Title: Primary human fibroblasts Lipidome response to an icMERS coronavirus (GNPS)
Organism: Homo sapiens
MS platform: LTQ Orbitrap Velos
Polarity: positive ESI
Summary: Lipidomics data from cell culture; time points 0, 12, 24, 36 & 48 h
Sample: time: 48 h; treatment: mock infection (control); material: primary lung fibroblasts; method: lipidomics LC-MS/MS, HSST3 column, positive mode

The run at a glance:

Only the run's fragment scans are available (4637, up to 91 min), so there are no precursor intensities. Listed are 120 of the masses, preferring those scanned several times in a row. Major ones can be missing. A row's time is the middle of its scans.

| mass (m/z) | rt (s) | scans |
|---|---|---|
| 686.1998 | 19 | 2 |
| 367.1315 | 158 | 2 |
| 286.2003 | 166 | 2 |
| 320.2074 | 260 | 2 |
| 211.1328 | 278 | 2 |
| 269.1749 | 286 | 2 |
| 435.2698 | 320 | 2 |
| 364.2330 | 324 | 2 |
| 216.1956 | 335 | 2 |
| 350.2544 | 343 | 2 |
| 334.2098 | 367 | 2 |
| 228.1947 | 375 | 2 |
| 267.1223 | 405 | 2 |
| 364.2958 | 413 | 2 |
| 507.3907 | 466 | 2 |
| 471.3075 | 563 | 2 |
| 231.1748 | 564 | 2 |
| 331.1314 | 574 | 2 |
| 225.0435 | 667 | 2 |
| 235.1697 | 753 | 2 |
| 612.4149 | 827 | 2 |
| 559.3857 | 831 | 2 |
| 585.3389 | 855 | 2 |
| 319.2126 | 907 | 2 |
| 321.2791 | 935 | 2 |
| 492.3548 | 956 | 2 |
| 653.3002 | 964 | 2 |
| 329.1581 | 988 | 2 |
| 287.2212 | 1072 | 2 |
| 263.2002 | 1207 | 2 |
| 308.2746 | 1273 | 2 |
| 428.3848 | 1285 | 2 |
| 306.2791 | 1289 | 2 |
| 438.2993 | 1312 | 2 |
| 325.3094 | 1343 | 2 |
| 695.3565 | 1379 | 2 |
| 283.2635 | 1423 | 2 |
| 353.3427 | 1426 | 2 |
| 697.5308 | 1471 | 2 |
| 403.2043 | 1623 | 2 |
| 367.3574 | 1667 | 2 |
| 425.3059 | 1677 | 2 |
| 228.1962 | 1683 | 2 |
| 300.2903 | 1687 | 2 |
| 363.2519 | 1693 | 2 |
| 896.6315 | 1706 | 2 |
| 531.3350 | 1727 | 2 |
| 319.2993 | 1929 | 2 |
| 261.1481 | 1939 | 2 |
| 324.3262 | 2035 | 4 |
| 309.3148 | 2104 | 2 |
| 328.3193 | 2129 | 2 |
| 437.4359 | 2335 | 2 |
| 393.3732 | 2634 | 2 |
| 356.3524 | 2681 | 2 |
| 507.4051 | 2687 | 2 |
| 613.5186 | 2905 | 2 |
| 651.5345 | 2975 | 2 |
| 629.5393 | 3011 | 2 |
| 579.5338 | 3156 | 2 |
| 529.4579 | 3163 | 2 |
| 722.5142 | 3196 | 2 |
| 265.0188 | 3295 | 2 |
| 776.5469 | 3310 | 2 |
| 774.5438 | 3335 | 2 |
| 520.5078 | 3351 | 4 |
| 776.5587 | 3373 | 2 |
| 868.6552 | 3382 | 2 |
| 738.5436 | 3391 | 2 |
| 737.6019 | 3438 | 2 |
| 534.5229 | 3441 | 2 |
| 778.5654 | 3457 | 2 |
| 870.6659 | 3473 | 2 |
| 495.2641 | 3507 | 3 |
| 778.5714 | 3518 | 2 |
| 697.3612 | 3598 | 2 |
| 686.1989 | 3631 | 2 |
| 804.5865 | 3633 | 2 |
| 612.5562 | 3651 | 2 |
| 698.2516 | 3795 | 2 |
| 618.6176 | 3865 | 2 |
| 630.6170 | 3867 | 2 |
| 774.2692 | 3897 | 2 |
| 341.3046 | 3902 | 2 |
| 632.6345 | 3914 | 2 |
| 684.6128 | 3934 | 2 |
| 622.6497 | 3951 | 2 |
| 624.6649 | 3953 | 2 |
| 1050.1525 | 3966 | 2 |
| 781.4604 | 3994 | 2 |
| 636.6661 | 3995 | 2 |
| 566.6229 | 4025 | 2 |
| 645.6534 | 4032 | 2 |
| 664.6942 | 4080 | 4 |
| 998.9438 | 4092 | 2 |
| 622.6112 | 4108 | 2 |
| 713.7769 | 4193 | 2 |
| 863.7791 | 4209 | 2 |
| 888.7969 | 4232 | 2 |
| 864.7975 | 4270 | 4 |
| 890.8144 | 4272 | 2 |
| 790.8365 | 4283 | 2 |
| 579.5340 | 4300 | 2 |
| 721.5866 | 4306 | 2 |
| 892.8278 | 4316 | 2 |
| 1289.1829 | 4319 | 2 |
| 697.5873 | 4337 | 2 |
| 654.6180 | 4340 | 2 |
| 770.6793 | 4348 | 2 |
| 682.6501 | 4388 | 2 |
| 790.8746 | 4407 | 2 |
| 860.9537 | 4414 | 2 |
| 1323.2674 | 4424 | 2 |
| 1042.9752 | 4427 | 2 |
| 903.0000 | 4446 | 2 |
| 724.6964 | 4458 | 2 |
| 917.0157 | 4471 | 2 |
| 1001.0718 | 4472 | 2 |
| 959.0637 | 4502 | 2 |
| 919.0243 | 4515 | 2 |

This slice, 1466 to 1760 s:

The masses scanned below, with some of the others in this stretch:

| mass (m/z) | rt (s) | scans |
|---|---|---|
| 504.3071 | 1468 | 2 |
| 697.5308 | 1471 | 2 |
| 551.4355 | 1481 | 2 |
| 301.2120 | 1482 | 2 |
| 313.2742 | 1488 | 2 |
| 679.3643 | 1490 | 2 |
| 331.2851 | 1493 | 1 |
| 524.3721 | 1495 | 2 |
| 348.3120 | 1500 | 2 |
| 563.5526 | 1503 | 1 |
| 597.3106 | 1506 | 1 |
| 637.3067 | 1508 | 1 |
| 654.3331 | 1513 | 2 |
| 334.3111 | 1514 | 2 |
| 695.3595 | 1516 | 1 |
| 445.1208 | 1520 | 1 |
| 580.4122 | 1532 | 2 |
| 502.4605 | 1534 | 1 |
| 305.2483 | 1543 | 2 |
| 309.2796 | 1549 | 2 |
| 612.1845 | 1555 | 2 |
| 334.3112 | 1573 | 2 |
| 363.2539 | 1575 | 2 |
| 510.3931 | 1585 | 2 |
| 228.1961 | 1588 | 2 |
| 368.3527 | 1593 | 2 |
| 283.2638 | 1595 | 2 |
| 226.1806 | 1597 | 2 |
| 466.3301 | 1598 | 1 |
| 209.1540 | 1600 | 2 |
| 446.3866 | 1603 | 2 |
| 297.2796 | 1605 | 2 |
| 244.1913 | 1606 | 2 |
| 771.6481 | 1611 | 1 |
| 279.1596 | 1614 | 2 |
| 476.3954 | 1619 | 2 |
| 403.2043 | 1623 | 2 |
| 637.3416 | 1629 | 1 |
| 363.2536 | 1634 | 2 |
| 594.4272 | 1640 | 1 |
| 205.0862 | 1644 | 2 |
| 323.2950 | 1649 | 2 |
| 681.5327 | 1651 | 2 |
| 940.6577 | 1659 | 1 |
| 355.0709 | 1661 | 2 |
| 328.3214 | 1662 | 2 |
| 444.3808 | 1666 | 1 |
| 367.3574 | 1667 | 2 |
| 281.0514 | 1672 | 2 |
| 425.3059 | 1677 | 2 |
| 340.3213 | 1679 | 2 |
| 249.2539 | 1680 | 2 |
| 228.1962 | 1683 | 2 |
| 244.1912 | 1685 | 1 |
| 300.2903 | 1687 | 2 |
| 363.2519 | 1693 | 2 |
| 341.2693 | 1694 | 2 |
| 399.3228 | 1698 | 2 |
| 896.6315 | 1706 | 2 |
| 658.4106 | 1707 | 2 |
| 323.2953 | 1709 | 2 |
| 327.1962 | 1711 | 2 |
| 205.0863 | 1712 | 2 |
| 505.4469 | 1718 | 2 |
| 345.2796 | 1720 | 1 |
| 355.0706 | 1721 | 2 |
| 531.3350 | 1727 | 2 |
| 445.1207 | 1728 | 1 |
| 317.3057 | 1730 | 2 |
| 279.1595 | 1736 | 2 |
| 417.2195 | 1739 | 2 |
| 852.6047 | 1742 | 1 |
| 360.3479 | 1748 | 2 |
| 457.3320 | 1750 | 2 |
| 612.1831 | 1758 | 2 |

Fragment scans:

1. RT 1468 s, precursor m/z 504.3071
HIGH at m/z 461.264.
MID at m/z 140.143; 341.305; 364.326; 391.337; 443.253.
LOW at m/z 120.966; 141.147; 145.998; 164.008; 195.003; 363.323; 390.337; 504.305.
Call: C23H48NO7P, seen as [M+Na]+: LPE 18:0. The spectrum gives chain length, not branching or attachment site. Belongs to lysophosphatidylethanolamine.
Peak formulas, by exact mass:
  m/z 504.305 C23H48NNaO7P+ precursor
  m/z 461.264 C21H43NaO7P+ (loss of C2H5N)
  m/z 443.253 C21H41NaO6P+ (loss of C2H7NO)
  m/z 341.305 C21H41O3+
  m/z 195.003 C3H9NaO6P+
  m/z 164.008 C2H8NNaO4P+
  m/z 145.998 C2H6NNaO3P+

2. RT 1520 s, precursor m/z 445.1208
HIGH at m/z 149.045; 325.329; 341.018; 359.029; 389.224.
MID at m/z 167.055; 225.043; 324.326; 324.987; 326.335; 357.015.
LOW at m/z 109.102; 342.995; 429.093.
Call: Likely siloxane background ion.

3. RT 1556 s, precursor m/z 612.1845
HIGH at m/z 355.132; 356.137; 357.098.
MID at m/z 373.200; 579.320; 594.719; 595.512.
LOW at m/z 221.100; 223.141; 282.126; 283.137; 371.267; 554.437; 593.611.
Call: Candidate ion formulas, none certain: C34H30NO10+, score 0.26.

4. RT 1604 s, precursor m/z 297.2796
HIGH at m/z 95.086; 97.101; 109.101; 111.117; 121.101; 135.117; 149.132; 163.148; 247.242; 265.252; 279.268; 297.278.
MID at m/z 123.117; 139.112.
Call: The ion is C19H37O2+. Likely class: Fatty Acyls.
Peak formulas, by exact mass:
  m/z 297.278 C19H37O2+ precursor
  m/z 279.268 C19H35O+ (loss of H2O)
  m/z 265.252 C18H33O+ (loss of CH4O)
  m/z 247.242 C18H31+
  m/z 163.148 C12H19+
  m/z 149.132 C11H17+
  m/z 139.112 C9H15O+
  m/z 135.117 C10H15+
  m/z 123.117 C9H15+
  m/z 121.101 C9H13+
  m/z 111.117 C8H15+
  m/z 109.101 C8H13+
  m/z 97.101 C7H13+
  m/z 95.086 C7H11+

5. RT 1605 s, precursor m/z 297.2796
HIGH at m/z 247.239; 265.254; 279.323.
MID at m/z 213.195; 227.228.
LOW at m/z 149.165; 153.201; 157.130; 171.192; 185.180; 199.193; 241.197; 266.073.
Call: A weak lead: FA 18:1 methyl ester, C19H36O2, [M+H]+.
Peak formulas, by exact mass:
  m/z 265.254 C18H33O+ (loss of CH4O)

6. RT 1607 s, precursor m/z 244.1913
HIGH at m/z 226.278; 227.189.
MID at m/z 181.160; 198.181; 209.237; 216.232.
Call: The ion is C13H26NO3+. This scan alone may not settle the call.
Peak formulas, by exact mass:
  m/z 181.160 C12H21O+ (loss of CH5NO2)

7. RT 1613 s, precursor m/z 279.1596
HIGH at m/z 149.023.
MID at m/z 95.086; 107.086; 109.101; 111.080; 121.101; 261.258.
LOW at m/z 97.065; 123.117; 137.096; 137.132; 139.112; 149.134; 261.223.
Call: C16H23O4+; most likely C16H22O4 as [M+H]+. No structure assigned. Likely class: Benzene and substituted derivatives.
Peak formulas, by exact mass:
  m/z 149.023 C8H5O3+
  m/z 137.096 C9H13O+
  m/z 123.117 C9H15+
  m/z 121.101 C9H13+
  m/z 111.080 C7H11O+
  m/z 109.101 C8H13+
  m/z 107.086 C8H11+
  m/z 95.086 C7H11+

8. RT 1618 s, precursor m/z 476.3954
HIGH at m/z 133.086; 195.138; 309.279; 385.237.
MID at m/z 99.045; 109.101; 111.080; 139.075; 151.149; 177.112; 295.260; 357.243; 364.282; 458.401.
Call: C26H54NO6+; most likely C26H50O6 as [M+NH4]+. No structure assigned.

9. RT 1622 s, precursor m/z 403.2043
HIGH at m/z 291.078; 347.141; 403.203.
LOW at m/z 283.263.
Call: Best ion formula, uncertain: C23H32O4P+.
Peak formulas, by exact mass:
  m/z 403.203 C23H32O4P+ precursor
  m/z 347.141 C19H24O4P+ (loss of C4H8)
  m/z 291.078 C15H16O4P+
Structure candidates for C23H31O4P [M+H]+, most likely first:
  Cc1cc2c(c(C(C)(C)C)c1)OP(=O)(O)Oc1c(cc(C)cc1C(C)(C)C)C2 (16%)
  other (84%)

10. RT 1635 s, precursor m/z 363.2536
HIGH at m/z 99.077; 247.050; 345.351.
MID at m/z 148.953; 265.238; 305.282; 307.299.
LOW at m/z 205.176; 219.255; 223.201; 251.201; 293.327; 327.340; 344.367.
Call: The ion is C22H35O4+. This scan alone may not settle the call. Much of the strong signal is not assigned to this ion.

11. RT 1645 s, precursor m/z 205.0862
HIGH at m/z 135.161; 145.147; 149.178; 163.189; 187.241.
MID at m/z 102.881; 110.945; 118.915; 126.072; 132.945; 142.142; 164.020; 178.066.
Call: The ion is C12H13O3+. This scan alone may not settle the call. Much of the strong signal is not assigned to this ion.

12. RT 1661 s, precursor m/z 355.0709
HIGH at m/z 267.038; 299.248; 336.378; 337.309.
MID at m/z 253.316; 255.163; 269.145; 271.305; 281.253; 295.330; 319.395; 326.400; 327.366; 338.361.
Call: Likely siloxane background ion. This scan alone may not settle the call.

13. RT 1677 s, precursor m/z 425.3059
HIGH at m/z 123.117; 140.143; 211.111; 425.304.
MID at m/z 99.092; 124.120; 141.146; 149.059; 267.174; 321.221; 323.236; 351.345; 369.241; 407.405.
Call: Mass differences fit C4H8 to 369.241. Fragments with one fitting formula: 140.143 C9H18N+, 99.092 C5H11N2+.

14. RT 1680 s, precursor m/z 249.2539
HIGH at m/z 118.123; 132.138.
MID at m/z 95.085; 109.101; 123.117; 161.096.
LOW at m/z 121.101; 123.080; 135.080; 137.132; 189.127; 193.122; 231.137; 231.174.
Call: Fragments with one fitting formula: 132.138 C7H18NO+, 118.123 C6H16NO+.

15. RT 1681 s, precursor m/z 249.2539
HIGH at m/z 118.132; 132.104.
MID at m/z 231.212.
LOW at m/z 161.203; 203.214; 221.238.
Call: No confident match or formula.

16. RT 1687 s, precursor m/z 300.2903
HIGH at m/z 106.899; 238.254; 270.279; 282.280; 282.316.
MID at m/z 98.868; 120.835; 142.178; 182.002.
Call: Mass differences fit H2O to 282.280, CH2O to 270.279.

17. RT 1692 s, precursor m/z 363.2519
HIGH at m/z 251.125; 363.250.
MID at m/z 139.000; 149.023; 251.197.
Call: [M+Na]+ of C20H36O4; probably Bis(2-ethylhexyl), CCCCC(CC)COC(=O)C=CC(=O)OCC(CC)CCCC or a near isomer. Likely class: Fatty Acyls.
Peak formulas, by exact mass:
  m/z 363.250 C20H36NaO4+ precursor
  m/z 251.197 C14H28NaO2+
  m/z 251.125 C12H20NaO4+
  m/z 139.000 C4H4NaO4+
Structure candidates for C20H36O4 [M+Na]+, most likely first:
  Bis(2-ethylhexyl), CCCCC(CC)COC(=O)C=CC(=O)OCC(CC)CCCC (48%)
  2-Butenedioic acid (2Z)-, dioctyl ester, CCCCCCCCOC(=O)C=CC(=O)OCCCCCCCC (7%)
  bis(6-methylheptyl) (Z)-but-2-enedioate, CC(C)CCCCCOC(=O)C=CC(=O)OCCCCCC(C)C (3%)
  other (42%)

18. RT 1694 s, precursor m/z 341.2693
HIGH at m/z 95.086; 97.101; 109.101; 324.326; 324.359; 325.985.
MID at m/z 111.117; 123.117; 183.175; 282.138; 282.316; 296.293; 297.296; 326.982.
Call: Elutes with scan 17, and the two masses fit one molecule, C20H36O4, as [M+Na]+ there and [M+H]+ here. The ion is then C20H37O4+.

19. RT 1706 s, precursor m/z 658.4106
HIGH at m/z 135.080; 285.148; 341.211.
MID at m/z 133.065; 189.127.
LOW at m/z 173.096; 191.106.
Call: C41H56NO6+; most likely C41H52O6 as [M+NH4]+. No structure assigned. Likely class: Benzene and substituted derivatives.
Peak formulas, by exact mass:
  m/z 341.211 C22H29O3+
  m/z 285.148 C18H21O3+
  m/z 189.127 C13H17O+
  m/z 135.080 C9H11O+
  m/z 133.065 C9H9O+
Structure candidates for C41H52O6 [M+NH4]+, most likely first:
  CC(C)(C)c1ccc(OCC(O)COc2ccc(C(C)(C)c3ccc(OCC(O)COc4ccc(C(C)(C)C)cc4)cc3)cc2)cc1 (in silico) (22%)
  other (78%)

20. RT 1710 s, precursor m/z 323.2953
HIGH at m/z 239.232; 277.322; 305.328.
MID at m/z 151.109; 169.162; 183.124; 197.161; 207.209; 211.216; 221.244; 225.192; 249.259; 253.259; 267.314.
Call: The ion is C21H39O2+. This scan alone may not settle the call. Much of the strong signal is not assigned to this ion.

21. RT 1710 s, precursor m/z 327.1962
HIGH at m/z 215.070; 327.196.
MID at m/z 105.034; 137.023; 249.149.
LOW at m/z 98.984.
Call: [M+H]+ of C21H26O3; a weak lead is Octabenzone, CCCCCCCCOc1ccc(C(=O)c2ccccc2)c(O)c1 or something close to it.
Peak formulas, by exact mass:
  m/z 327.196 C21H27O3+ precursor
  m/z 249.149 C15H21O3+ (loss of C6H6)
  m/z 215.070 C13H11O3+
  m/z 137.023 C7H5O3+
  m/z 105.034 C7H5O+
Structure candidates for C21H26O3 [M+H]+, most likely first:
  Octabenzone, CCCCCCCCOc1ccc(C(=O)c2ccccc2)c(O)c1 (18%)
  other (82%)

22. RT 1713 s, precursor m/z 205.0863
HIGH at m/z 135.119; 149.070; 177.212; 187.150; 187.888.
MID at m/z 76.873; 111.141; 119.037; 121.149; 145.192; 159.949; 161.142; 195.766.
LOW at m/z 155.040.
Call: The ion is C12H13O3+. This scan alone may not settle the call. Much of the strong signal is not assigned to this ion.

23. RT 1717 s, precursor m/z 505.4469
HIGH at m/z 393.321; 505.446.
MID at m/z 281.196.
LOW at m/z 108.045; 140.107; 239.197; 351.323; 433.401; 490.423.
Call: Candidate ion formulas, none certain: C30H57N4O2+, score 0.34.

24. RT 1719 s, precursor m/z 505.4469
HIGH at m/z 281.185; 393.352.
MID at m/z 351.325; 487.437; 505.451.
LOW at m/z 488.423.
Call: Formula C30H56N4O2 ([M+H]+), rings plus double bonds: 5. No structure assigned.
Peak formulas, by exact mass:
  m/z 505.451 C30H57N4O2+ precursor
  m/z 488.423 C30H54N3O2+ (loss of NH3)
  m/z 487.437 C30H55N4O+ (loss of H2O)
  m/z 351.325 C23H43O2+

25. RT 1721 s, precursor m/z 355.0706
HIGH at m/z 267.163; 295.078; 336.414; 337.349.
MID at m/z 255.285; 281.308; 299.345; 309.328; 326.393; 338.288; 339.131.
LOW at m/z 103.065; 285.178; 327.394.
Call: Likely siloxane background ion. This scan alone may not settle the call.

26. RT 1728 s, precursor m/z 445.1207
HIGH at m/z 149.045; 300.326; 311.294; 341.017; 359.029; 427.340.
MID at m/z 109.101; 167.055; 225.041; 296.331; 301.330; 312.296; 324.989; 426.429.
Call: Likely siloxane background ion.

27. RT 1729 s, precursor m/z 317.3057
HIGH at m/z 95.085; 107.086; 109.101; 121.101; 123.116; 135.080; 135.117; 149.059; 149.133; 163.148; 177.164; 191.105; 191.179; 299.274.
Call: A weak lead: MG O-16:0, C19H40O3, [M+H]+.
Peak formulas, by exact mass:
  m/z 163.148 C12H19+
  m/z 149.133 C11H17+
  m/z 135.117 C10H15+
  m/z 123.116 C9H15+
  m/z 121.101 C9H13+
  m/z 109.101 C8H13+
  m/z 107.086 C8H11+
  m/z 95.085 C7H11+

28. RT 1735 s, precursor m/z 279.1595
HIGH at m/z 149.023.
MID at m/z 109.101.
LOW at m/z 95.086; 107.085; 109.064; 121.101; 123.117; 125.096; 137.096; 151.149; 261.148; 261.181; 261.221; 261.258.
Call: C16H23O4+; most likely C16H22O4 as [M+H]+. No structure assigned. Likely class: Benzene and substituted derivatives.
Peak formulas, by exact mass:
  m/z 149.023 C8H5O3+
  m/z 109.101 C8H13+
  m/z 95.086 C7H11+

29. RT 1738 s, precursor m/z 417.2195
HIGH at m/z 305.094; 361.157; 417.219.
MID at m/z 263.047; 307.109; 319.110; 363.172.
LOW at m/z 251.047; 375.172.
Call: Mass differences fit C4H8 to 361.157. Candidate ion formulas, none certain: C23H33N2O3S+, score 0.20; C31H29O+, score 0.16.

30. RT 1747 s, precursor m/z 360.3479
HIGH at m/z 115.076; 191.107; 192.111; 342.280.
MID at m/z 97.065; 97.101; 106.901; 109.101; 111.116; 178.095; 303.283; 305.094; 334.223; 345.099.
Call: Fragments with one fitting formula: 111.116 C8H15+, 97.101 C7H13+.

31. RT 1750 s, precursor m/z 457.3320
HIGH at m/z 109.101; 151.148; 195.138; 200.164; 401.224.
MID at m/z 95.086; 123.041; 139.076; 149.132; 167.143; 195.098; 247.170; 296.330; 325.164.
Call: Best ion formula, uncertain: C29H45O4+. This scan alone may not settle the call.
Peak formulas, by exact mass:
  m/z 247.170 C16H23O2+
  m/z 195.138 C12H19O2+
  m/z 167.143 C11H19O+
  m/z 151.148 C11H19+
  m/z 149.132 C11H17+
  m/z 139.076 C8H11O2+
  m/z 109.101 C8H13+
  m/z 95.086 C7H11+

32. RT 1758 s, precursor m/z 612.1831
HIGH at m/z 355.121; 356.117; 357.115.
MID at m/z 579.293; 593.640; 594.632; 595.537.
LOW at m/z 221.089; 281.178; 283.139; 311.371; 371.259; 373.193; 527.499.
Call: Candidate ion formulas, none certain: C34H30NO10+, score 0.13.

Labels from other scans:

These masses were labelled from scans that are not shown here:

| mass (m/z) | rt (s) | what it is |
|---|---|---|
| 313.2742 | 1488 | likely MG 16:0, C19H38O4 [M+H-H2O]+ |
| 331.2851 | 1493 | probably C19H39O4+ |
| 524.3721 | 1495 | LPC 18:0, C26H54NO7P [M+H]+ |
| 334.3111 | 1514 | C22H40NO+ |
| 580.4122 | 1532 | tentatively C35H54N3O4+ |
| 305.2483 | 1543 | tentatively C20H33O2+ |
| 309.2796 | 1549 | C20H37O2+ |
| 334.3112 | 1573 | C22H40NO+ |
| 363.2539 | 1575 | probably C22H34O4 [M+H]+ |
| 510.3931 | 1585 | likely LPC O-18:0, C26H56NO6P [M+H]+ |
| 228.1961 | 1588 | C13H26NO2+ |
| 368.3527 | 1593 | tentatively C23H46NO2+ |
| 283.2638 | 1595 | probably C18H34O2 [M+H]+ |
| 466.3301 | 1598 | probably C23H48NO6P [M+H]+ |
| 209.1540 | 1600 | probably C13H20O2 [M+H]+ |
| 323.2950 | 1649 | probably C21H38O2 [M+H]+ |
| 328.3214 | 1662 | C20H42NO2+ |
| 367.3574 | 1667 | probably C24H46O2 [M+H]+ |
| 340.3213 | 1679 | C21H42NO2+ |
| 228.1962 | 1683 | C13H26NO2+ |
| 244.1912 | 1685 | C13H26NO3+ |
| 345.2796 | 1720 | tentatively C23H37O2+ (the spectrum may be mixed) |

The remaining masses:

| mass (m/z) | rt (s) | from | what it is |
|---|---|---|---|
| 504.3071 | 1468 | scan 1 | putatively LPE 18:0, C23H48NO7P [M+Na]+ |
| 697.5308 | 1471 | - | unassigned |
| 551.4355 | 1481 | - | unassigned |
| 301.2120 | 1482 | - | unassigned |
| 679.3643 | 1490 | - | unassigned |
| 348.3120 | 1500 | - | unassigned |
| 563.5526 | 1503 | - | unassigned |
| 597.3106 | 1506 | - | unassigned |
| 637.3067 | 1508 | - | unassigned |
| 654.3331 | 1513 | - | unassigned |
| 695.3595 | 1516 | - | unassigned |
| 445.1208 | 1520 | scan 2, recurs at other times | probably a siloxane background ion (perhaps background, or a peak's tail) |
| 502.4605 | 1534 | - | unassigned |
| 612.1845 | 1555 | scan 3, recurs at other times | unassigned (perhaps background, or a peak's tail) |
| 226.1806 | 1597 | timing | probably [M+NH4]+ of the molecule that gives 209.1540 (C13H20O2) |
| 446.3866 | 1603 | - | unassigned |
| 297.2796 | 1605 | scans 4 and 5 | tentatively FA 18:1 methyl ester, C19H36O2 [M+H]+ |
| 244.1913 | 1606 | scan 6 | probably C13H26NO3+ |
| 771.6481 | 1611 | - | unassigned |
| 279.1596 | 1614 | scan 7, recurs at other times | probably C16H22O4 [M+H]+ (perhaps background, or a peak's tail) |
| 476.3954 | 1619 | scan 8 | probably C26H50O6 [M+NH4]+ |
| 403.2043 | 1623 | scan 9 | tentatively C23H32O4P+ |
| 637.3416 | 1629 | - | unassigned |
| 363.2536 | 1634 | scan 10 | probably C22H35O4+ (the spectrum may be mixed) |
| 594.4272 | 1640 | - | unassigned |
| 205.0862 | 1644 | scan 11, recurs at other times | probably C12H13O3+ (the spectrum may be mixed) (perhaps background, or a peak's tail) |
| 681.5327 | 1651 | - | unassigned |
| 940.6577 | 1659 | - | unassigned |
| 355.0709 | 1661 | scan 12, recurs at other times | probably a siloxane background ion (perhaps background, or a peak's tail) |
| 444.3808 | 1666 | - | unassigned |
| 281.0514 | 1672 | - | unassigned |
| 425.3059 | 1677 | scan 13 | unassigned |
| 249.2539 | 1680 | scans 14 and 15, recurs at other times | unassigned (perhaps background, or a peak's tail) |
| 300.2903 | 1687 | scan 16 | unassigned |
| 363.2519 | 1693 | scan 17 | likely Bis(2-ethylhexyl) or an isomer, C20H36O4 [M+Na]+, usually a lab contaminant |
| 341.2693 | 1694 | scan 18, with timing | probably [M+H]+ of the molecule that gives 363.2519 (likely Bis(2-ethylhexyl) or an isomer), usually a lab contaminant |
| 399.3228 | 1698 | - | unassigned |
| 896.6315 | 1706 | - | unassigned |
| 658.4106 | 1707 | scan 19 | probably C41H52O6 [M+NH4]+ |
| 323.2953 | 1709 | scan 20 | probably C21H39O2+ (the spectrum may be mixed) |
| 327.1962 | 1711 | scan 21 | tentatively Octabenzone or an isomer, C21H26O3 [M+H]+, usually a lab contaminant |
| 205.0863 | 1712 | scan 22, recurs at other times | probably C12H13O3+ (the spectrum may be mixed) (perhaps background, or a peak's tail) |
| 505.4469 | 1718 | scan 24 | probably C30H56N4O2 [M+H]+ |
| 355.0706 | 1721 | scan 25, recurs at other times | probably a siloxane background ion (perhaps background, or a peak's tail) |
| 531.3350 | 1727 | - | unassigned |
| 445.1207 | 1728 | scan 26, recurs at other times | probably a siloxane background ion (perhaps background, or a peak's tail) |
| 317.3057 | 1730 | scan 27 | tentatively MG O-16:0, C19H40O3 [M+H]+ |
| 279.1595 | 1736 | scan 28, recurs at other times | probably C16H22O4 [M+H]+ (perhaps background, or a peak's tail) |
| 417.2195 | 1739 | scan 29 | unassigned |
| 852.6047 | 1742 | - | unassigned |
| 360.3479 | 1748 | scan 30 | unassigned |
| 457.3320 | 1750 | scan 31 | tentatively C29H45O4+ |
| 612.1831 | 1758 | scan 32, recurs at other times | unassigned (perhaps background, or a peak's tail) |

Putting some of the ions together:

- At 1600 s, 2 masses probably come from one molecule, C13H20O2: 209.1540 [M+H]+ and 226.1806 [M+NH4]+.
- At 1693 s, 2 masses probably come from one molecule, likely Bis(2-ethylhexyl) or an isomer (C20H36O4), usually a lab contaminant: 363.2519 [M+Na]+ and 341.2693 [M+H]+.